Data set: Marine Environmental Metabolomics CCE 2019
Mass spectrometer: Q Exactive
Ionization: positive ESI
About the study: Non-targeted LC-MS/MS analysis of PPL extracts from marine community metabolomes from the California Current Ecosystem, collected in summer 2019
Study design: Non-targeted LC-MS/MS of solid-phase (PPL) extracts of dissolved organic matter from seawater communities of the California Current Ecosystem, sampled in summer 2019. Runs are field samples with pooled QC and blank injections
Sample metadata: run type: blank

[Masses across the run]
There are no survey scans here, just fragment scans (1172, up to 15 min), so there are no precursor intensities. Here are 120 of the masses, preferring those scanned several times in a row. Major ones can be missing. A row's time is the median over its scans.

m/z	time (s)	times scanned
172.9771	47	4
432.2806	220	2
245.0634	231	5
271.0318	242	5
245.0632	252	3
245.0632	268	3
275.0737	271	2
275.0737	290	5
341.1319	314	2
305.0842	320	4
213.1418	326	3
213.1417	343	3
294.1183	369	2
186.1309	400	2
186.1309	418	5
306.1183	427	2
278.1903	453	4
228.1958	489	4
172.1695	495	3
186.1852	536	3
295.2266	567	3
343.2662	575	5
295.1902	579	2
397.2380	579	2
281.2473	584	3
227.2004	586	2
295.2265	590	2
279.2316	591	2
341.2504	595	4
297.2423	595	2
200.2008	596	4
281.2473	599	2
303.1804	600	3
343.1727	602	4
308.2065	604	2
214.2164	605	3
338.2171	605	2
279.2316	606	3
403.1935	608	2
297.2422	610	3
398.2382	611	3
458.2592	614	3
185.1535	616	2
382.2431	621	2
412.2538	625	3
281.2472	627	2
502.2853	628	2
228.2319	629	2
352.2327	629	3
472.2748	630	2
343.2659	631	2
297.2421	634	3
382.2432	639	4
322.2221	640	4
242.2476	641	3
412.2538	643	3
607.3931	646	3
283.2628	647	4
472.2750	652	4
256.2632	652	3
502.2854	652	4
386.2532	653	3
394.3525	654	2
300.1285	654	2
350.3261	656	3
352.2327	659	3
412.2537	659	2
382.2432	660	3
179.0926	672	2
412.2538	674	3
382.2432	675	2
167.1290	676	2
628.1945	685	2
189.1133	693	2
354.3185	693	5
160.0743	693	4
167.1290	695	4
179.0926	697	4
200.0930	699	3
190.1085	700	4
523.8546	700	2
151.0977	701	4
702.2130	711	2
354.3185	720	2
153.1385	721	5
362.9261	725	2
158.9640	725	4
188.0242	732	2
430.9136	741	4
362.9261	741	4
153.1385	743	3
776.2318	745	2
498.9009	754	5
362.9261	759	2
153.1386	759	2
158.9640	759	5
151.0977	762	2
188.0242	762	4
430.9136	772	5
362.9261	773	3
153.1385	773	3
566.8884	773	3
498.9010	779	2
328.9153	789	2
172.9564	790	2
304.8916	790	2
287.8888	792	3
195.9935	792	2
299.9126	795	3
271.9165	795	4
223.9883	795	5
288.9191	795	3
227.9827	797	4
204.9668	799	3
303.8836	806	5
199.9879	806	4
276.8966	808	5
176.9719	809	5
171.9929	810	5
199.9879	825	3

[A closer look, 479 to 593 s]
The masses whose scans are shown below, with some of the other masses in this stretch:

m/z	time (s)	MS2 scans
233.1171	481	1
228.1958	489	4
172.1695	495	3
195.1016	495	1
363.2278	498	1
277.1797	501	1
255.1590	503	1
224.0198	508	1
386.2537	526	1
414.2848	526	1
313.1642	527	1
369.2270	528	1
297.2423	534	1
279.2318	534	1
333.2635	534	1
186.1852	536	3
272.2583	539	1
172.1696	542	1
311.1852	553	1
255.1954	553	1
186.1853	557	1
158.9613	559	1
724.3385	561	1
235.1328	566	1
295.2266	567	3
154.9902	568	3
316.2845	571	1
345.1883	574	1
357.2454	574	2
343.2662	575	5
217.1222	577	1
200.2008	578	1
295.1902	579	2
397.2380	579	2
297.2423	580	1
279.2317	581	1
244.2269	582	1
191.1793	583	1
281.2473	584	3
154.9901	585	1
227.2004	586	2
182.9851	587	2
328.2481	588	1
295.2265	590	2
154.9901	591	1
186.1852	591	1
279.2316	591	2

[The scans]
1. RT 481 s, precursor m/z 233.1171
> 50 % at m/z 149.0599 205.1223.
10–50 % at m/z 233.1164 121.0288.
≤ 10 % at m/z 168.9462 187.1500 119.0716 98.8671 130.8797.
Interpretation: Ion formula C14H17O3+; adduct and structure open. Class: Organooxygen compounds.
Peaks:
- 233.1164: precursor
- 205.1223: C13H17O2+
- 149.0599: C9H9O2+
- 121.0288: C7H5O2+

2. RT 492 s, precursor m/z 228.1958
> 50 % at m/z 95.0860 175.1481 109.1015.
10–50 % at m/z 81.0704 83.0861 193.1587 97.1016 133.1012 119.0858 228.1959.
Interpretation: Ion formula C13H26NO2+; adduct and structure open. Class: Fatty Acyls.
Peaks:
- 228.1959: precursor
- 193.1587: C13H21O+
- 175.1481: C13H19+
- 133.1012: C10H13+
- 119.0858: C9H11+
- 109.1015: C8H13+
- 97.1016: C7H13+
- 95.0860: C7H11+
- 83.0861: C6H11+
- 81.0704: C6H9+

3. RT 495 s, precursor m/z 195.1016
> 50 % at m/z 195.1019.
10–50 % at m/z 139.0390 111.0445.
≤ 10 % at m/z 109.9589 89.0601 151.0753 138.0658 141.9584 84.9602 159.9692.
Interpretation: C11H15O3+; most likely C11H14O3 as [M+H]+. No structure assigned.
Peaks:
- 195.1019: precursor
- 151.0753: C9H11O2+
- 139.0390: C7H7O3+
- 111.0445: C6H7O2+
Ranked candidates for C11H14O3 [M+H]+:
- 2-hydroxy-6-pentylcyclohexa-2,5-diene-1,4-dione, CCCCCC1=CC(=O)C=C(O)C1=O (8%)
- 2-butoxy-5-methylcyclohexa-2,5-diene-1,4-dione, CCCCOC1=CC(=O)C(C)=CC1=O (6%)
- 2-ISOPRENYL-3-HYDROXY-5-METHYL-a-PYRONE, CC(C)=CCc1c(O)cc(C)oc1=O (4%)
- none of these (82%)

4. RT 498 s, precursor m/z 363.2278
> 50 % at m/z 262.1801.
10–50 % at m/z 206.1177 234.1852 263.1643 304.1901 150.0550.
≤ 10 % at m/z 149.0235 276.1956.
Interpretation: Best ion formula, uncertain: C20H31N2O4+.
Peaks:
- 263.1643: C16H23O3+
- 262.1801: C16H24NO2+
- 234.1852: C15H24NO+
- 206.1177: C12H16NO2+
- 150.0550: C8H8NO2+
- 149.0235: C8H5O3+

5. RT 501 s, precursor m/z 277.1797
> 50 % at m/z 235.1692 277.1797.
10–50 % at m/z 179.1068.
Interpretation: Ion formula C17H25O3+; adduct and structure open.
Peaks:
- 277.1797: precursor
- 235.1692: C15H23O2+
- 179.1068: C11H15O2+

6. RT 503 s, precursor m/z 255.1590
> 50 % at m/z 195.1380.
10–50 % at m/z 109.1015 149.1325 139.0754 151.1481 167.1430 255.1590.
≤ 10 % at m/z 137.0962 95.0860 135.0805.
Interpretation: Ion formula C14H23O4+; adduct and structure open.
Peaks:
- 255.1590: precursor
- 195.1380: C12H19O2+
- 167.1430: C11H19O+
- 151.1481: C11H19+
- 149.1325: C11H17+
- 139.0754: C8H11O2+
- 137.0962: C9H13O+
- 135.0805: C9H11O+
- 109.1015: C8H13+
- 95.0860: C7H11+

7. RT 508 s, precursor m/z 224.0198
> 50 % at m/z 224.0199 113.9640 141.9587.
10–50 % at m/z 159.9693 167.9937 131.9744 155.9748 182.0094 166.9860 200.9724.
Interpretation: C10H10NOS2+; most likely C10H9NOS2 as [M+H]+. No structure assigned. Much of the strong signal is not assigned to this ion.

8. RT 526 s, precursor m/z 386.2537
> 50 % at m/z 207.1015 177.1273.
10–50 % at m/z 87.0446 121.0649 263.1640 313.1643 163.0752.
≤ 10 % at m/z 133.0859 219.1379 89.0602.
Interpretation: Ion formula C20H36NO6+; adduct and structure open. Class: Benzene and substituted derivatives.
Peaks:
- 313.1643: C16H25O6+
- 207.1015: C12H15O3+
- 177.1273: C12H17O+
- 163.0752: C10H11O2+
- 121.0649: C8H9O+
- 87.0446: C4H7O2+

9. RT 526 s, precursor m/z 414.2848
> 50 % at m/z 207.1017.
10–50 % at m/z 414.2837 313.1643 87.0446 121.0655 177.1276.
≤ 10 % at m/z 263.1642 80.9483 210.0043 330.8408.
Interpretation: C22H40NO6+; most likely C22H36O6 as [M+NH4]+. No structure assigned.
Peaks:
- 414.2837: precursor
- 313.1643: C16H25O6+
- 207.1017: C12H15O3+
- 177.1276: C12H17O+
- 121.0655: C8H9O+
- 87.0446: C4H7O2+
Ranked candidates for C22H36O6 [M+NH4]+:
- CCOCCOCCOCCOC(=O)CCc1cc(C)c(O)c(C(C)(C)C)c1 (in silico) (19%)
- none of these (81%)

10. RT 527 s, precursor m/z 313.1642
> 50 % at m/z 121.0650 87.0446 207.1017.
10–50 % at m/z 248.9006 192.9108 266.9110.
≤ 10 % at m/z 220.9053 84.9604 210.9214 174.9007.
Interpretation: C16H25O6+; most likely C16H24O6 as [M+H]+. No structure assigned.
Peaks:
- 207.1017: C12H15O3+
- 121.0650: C8H9O+
- 87.0446: C4H7O2+
Ranked candidates for C16H24O6 [M+H]+:
- COc1ccc(CCC(=O)OCCOCCOCCO)cc1 (in silico) (16%)
- none of these (84%)

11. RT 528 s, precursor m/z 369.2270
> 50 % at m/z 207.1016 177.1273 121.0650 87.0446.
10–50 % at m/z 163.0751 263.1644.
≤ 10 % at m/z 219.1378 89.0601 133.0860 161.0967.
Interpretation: Ion formula C20H33O6+; adduct and structure open.
Peaks:
- 263.1644: C16H23O3+
- 219.1378: C14H19O2+
- 207.1016: C12H15O3+
- 177.1273: C12H17O+
- 163.0751: C10H11O2+
- 121.0650: C8H9O+
- 87.0446: C4H7O2+

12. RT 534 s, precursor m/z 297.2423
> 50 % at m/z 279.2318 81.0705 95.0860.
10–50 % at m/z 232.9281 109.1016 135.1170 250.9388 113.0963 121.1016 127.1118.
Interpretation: Ion formula C18H33O3+; adduct and structure open.
Peaks:
- 279.2318: C18H31O2+
- 135.1170: C10H15+
- 127.1118: C8H15O+
- 121.1016: C9H13+
- 113.0963: C7H13O+
- 109.1016: C8H13+
- 95.0860: C7H11+
- 81.0705: C6H9+

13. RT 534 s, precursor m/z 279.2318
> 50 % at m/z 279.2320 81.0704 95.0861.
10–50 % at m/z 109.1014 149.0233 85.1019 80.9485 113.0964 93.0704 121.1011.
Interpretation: Ion formula C18H31O2+; adduct and structure open.
Peaks:
- 279.2320: precursor
- 121.1011: C9H13+
- 113.0964: C7H13O+
- 109.1014: C8H13+
- 95.0861: C7H11+
- 93.0704: C7H9+
- 85.1019: C6H13+
- 81.0704: C6H9+

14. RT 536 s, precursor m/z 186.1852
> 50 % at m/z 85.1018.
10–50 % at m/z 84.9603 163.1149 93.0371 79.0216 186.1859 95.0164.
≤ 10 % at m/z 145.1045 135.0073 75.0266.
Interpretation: Ion formula C11H24NO+; adduct and structure open.
Peaks:
- 186.1859: precursor
- 85.1018: C6H13+

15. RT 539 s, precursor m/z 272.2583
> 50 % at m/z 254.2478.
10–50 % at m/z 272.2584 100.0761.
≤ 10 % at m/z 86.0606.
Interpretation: C16H34NO2+; most likely C16H33NO2 as [M+H]+. No structure assigned.
Peaks:
- 272.2584: precursor
- 254.2478: C16H32NO+
- 100.0761: C5H10NO+
- 86.0606: C4H8NO+
Ranked candidates for C16H33NO2 [M+H]+:
- CCCCCCCCCCCCN1CCOC(O)C1 (in silico) (11%)
- none of these (89%)

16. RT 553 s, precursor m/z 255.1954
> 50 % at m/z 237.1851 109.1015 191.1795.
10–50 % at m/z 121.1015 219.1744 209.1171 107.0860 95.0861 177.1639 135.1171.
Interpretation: Ion formula C15H27O3+; adduct and structure open.
Peaks:
- 237.1851: C15H25O2+
- 219.1744: C15H23O+
- 191.1795: C14H23+
- 177.1639: C13H21+
- 135.1171: C10H15+
- 121.1015: C9H13+
- 109.1015: C8H13+
- 107.0860: C8H11+
- 95.0861: C7H11+

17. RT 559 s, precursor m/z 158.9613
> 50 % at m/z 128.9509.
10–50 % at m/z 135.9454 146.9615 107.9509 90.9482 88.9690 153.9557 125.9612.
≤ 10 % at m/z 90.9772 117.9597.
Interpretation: Likely salt cluster ion.

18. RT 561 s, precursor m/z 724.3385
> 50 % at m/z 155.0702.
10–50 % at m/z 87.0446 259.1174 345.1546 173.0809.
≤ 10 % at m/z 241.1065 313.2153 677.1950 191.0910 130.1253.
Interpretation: C32H54NO17+; most likely C32H50O17 as [M+NH4]+. No structure assigned.
Peaks:
- 345.1546: C16H25O8+
- 259.1174: C12H19O6+
- 191.0910: C8H15O5+
- 173.0809: C8H13O4+
- 155.0702: C8H11O3+
- 87.0446: C4H7O2+
Ranked candidates for C32H50O17 [M+NH4]+:
- CC(O)CC(=O)OC(C)CC(=O)OC(C)CC(=O)OC(C)CC(=O)OC(C)CC(=O)OC(C)CC(=O)OC(C)CC(=O)OC(C)CC(=O)O (in silico) (24%)
- none of these (76%)

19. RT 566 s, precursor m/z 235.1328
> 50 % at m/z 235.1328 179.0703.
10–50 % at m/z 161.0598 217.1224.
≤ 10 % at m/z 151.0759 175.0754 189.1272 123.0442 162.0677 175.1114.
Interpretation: Ion formula C14H19O3+; adduct and structure open.
Peaks:
- 235.1328: precursor
- 217.1224: C14H17O2+
- 189.1272: C13H17O+
- 179.0703: C10H11O3+
- 175.1114: C12H15O+
- 175.0754: C11H11O2+
- 161.0598: C10H9O2+
- 151.0759: C9H11O2+
- 123.0442: C7H7O2+

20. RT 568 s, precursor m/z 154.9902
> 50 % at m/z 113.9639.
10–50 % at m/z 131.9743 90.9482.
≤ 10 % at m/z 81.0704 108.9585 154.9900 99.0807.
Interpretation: Reads as iron adduct ion (FeC4H7N2O+).

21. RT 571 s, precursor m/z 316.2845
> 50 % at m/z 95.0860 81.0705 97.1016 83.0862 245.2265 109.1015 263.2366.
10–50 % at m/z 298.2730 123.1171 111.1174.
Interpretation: Ion formula C18H38NO3+; adduct and structure open.
Peaks:
- 245.2265: C18H29+
- 123.1171: C9H15+
- 111.1174: C8H15+
- 109.1015: C8H13+
- 97.1016: C7H13+
- 95.0860: C7H11+
- 83.0862: C6H11+
- 81.0705: C6H9+

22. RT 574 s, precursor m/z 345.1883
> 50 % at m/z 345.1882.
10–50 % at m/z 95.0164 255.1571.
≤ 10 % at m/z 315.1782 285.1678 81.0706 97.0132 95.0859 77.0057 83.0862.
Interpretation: Losses from the precursor: CH2O to 315.1782, C2H4O2 to 285.1678. Low-mass fragments fit 95.0859 C7H11+, 83.0862 C6H11+, 81.0706 C6H9+.

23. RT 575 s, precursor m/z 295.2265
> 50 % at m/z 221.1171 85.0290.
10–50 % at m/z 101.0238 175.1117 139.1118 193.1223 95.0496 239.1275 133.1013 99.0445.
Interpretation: Ion formula C18H31O3+; adduct and structure open. A better scan would help confirm this.
Peaks:
- 193.1223: C12H17O2+
- 139.1118: C9H15O+
- 133.1013: C10H13+
- 101.0238: C4H5O3+
- 99.0445: C5H7O2+
- 95.0496: C6H7O+
- 85.0290: C4H5O2+

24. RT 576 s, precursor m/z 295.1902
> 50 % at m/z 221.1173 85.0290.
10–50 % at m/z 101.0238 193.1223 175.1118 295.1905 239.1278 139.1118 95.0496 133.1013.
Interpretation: C17H27O4+; most likely C17H26O4 as [M+H]+. No structure assigned.
Peaks:
- 295.1905: precursor
- 239.1278: C13H19O4+
- 221.1173: C13H17O3+
- 193.1223: C12H17O2+
- 175.1118: C12H15O+
- 139.1118: C9H15O+
- 133.1013: C10H13+
- 101.0238: C4H5O3+
- 95.0496: C6H7O+
- 85.0290: C4H5O2+

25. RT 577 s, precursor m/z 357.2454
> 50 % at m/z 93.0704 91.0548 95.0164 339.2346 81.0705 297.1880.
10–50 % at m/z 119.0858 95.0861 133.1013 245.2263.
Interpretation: Losses from the precursor: H2O to 339.2346. Tentative formulas, best first: C20H37O3S+, score 0.59. Under C20H37O3S+: fragments: 297.1880 C17H29O2S+, 245.2263 C18H29+, 133.1013 C10H13+, 119.0858 C9H11+, 95.0861 C7H11+, 95.0164 C2H7O2S+, 93.0704 C7H9+, 91.0548 C7H7+, 81.0705 C6H9+.

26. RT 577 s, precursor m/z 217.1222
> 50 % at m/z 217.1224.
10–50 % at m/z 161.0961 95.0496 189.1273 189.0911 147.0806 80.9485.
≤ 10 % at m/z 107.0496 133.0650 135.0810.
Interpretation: Ion formula C14H17O2+; adduct and structure open.
Peaks:
- 217.1224: precursor
- 189.1273: C13H17O+
- 189.0911: C12H13O2+
- 161.0961: C11H13O+
- 147.0806: C10H11O+
- 135.0810: C9H11O+
- 133.0650: C9H9O+
- 107.0496: C7H7O+
- 95.0496: C6H7O+

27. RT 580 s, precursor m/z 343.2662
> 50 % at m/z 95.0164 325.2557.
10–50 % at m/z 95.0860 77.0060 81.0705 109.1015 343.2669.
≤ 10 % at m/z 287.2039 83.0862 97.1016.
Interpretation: C20H39O2S+; most likely C20H38O2S as [M+H]+. No structure assigned.
Peaks:
- 343.2669: precursor
- 325.2557: C20H37OS+
- 287.2039: C16H31O2S+
- 109.1015: C8H13+
- 97.1016: C7H13+
- 95.0860: C7H11+
- 95.0164: C2H7O2S+
- 83.0862: C6H11+
- 81.0705: C6H9+
- 77.0060: C2H5OS+
Ranked candidates for C20H38O2S [M+H]+:
- CCCCCC=CCC=CCCCCCCCCS(=O)CCO (in silico) (18%)
- none of these (82%)

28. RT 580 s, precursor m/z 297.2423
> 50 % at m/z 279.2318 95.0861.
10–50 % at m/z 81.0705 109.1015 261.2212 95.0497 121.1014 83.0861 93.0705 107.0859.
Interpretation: Ion formula C18H33O3+; adduct and structure open.
Peaks:
- 279.2318: C18H31O2+
- 261.2212: C18H29O+
- 121.1014: C9H13+
- 109.1015: C8H13+
- 107.0859: C8H11+
- 95.0861: C7H11+
- 95.0497: C6H7O+
- 93.0705: C7H9+
- 83.0861: C6H11+
- 81.0705: C6H9+

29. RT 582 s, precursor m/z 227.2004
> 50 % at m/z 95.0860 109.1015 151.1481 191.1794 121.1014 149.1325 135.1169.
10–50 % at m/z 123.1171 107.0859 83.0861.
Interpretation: Ion formula C14H27O2+; adduct and structure open.
Peaks:
- 191.1794: C14H23+
- 151.1481: C11H19+
- 149.1325: C11H17+
- 123.1171: C9H15+
- 121.1014: C9H13+
- 109.1015: C8H13+
- 107.0859: C8H11+
- 95.0860: C7H11+
- 83.0861: C6H11+

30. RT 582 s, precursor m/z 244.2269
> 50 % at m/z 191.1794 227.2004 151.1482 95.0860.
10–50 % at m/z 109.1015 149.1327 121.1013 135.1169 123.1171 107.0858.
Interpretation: Ion formula C14H30NO2+; adduct and structure open.
Peaks:
- 227.2004: C14H27O2+
- 191.1794: C14H23+
- 151.1482: C11H19+
- 149.1327: C11H17+
- 123.1171: C9H15+
- 121.1013: C9H13+
- 109.1015: C8H13+
- 107.0858: C8H11+
- 95.0860: C7H11+

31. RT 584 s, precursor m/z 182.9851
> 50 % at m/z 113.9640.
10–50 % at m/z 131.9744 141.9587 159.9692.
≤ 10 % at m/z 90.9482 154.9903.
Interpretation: Likely inorganic or metal-containing ion.

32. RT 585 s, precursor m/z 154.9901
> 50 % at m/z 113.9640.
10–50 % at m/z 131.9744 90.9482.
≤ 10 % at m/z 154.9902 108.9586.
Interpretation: Reads as iron adduct ion (FeC4H7N2O+).

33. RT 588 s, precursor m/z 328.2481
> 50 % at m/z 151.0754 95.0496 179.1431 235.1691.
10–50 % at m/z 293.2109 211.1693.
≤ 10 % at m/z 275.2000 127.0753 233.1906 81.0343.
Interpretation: C18H34NO4+; most likely C18H30O4 as [M+NH4]+. No structure assigned.
Peaks:
- 293.2109: C18H29O3+
- 235.1691: C15H23O2+
- 233.1906: C16H25O+
- 211.1693: C13H23O2+
- 179.1431: C12H19O+
- 151.0754: C9H11O2+
- 127.0753: C7H11O2+
- 95.0496: C6H7O+
- 81.0343: C5H5O+

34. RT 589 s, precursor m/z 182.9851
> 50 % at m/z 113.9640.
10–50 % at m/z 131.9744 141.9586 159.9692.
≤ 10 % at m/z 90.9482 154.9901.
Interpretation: Likely inorganic or metal-containing ion.

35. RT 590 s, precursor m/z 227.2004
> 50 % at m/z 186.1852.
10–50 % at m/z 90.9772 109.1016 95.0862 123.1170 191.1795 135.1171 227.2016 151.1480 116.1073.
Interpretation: C14H27O2+; most likely C14H26O2 as [M+H]+. No structure assigned. Much of the strong signal is not assigned to this ion.

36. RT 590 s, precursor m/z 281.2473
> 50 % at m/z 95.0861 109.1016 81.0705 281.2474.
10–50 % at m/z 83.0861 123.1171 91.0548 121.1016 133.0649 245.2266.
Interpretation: Ion formula C18H33O2+; adduct and structure open.
Peaks:
- 281.2474: precursor
- 245.2266: C18H29+
- 123.1171: C9H15+
- 121.1016: C9H13+
- 109.1016: C8H13+
- 95.0861: C7H11+
- 91.0548: C7H7+
- 83.0861: C6H11+
- 81.0705: C6H9+

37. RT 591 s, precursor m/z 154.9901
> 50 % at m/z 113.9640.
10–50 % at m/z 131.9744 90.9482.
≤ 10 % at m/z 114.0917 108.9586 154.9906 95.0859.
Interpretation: Reads as iron adduct ion (FeC4H7N2O+).

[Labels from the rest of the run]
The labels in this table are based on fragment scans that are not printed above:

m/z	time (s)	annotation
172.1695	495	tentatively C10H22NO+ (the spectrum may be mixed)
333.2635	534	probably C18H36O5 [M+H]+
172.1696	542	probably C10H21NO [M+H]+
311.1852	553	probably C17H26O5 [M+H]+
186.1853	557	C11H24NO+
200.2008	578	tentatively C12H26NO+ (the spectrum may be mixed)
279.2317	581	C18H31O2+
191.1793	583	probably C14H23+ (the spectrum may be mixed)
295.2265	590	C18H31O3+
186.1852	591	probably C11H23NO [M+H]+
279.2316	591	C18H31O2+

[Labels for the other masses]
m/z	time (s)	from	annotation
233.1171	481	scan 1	C14H17O3+
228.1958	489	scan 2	C13H26NO2+
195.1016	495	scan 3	probably C11H14O3 [M+H]+
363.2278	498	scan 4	tentatively C20H31N2O4+
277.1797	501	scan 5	C17H25O3+
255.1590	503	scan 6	C14H23O4+
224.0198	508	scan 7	probably C10H9NOS2 [M+H]+ (the spectrum may be mixed)
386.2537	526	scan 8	C20H36NO6+
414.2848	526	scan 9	probably C22H36O6 [M+NH4]+
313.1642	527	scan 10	probably C16H24O6 [M+H]+
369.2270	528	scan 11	C20H33O6+
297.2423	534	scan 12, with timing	probably [M+H-2H2O]+ of the molecule that gives 333.2635 (C18H36O5)
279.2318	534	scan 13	C18H31O2+
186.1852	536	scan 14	C11H24NO+
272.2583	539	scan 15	probably C16H33NO2 [M+H]+
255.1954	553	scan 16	C15H27O3+
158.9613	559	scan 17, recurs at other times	probably a salt cluster ion (perhaps background, or a peak's tail)
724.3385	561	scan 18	probably C32H50O17 [M+NH4]+
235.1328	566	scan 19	C14H19O3+
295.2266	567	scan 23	probably C18H31O3+
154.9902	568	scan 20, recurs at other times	probably an iron adduct ion (perhaps background, or a peak's tail)
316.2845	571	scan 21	C18H38NO3+
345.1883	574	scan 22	unknown
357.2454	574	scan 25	unknown
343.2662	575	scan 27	probably C20H38O2S [M+H]+
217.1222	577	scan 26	C14H17O2+
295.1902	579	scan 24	probably C17H26O4 [M+H]+
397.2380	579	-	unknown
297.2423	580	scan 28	C18H33O3+
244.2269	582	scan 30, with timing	probably [M+NH4]+ of the molecule that gives 227.2004 (C14H26O2)
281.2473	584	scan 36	C18H33O2+
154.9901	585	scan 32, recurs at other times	probably an iron adduct ion (perhaps background, or a peak's tail)
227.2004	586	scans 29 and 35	probably C14H26O2 [M+H]+ (the spectrum may be mixed)
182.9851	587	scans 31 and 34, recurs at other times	probably an inorganic or metal-containing ion (perhaps background, or a peak's tail)
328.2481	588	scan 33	probably C18H30O4 [M+NH4]+
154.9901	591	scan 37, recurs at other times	probably an iron adduct ion (perhaps background, or a peak's tail)

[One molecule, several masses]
- At 534 s, 2 masses probably come from one molecule, C18H36O5: 333.2635 [M+H]+ and 297.2423 [M+H-2H2O]+.
- At 586 s, 2 masses probably come from one molecule, C14H26O2: 227.2004 [M+H]+ and 244.2269 [M+NH4]+.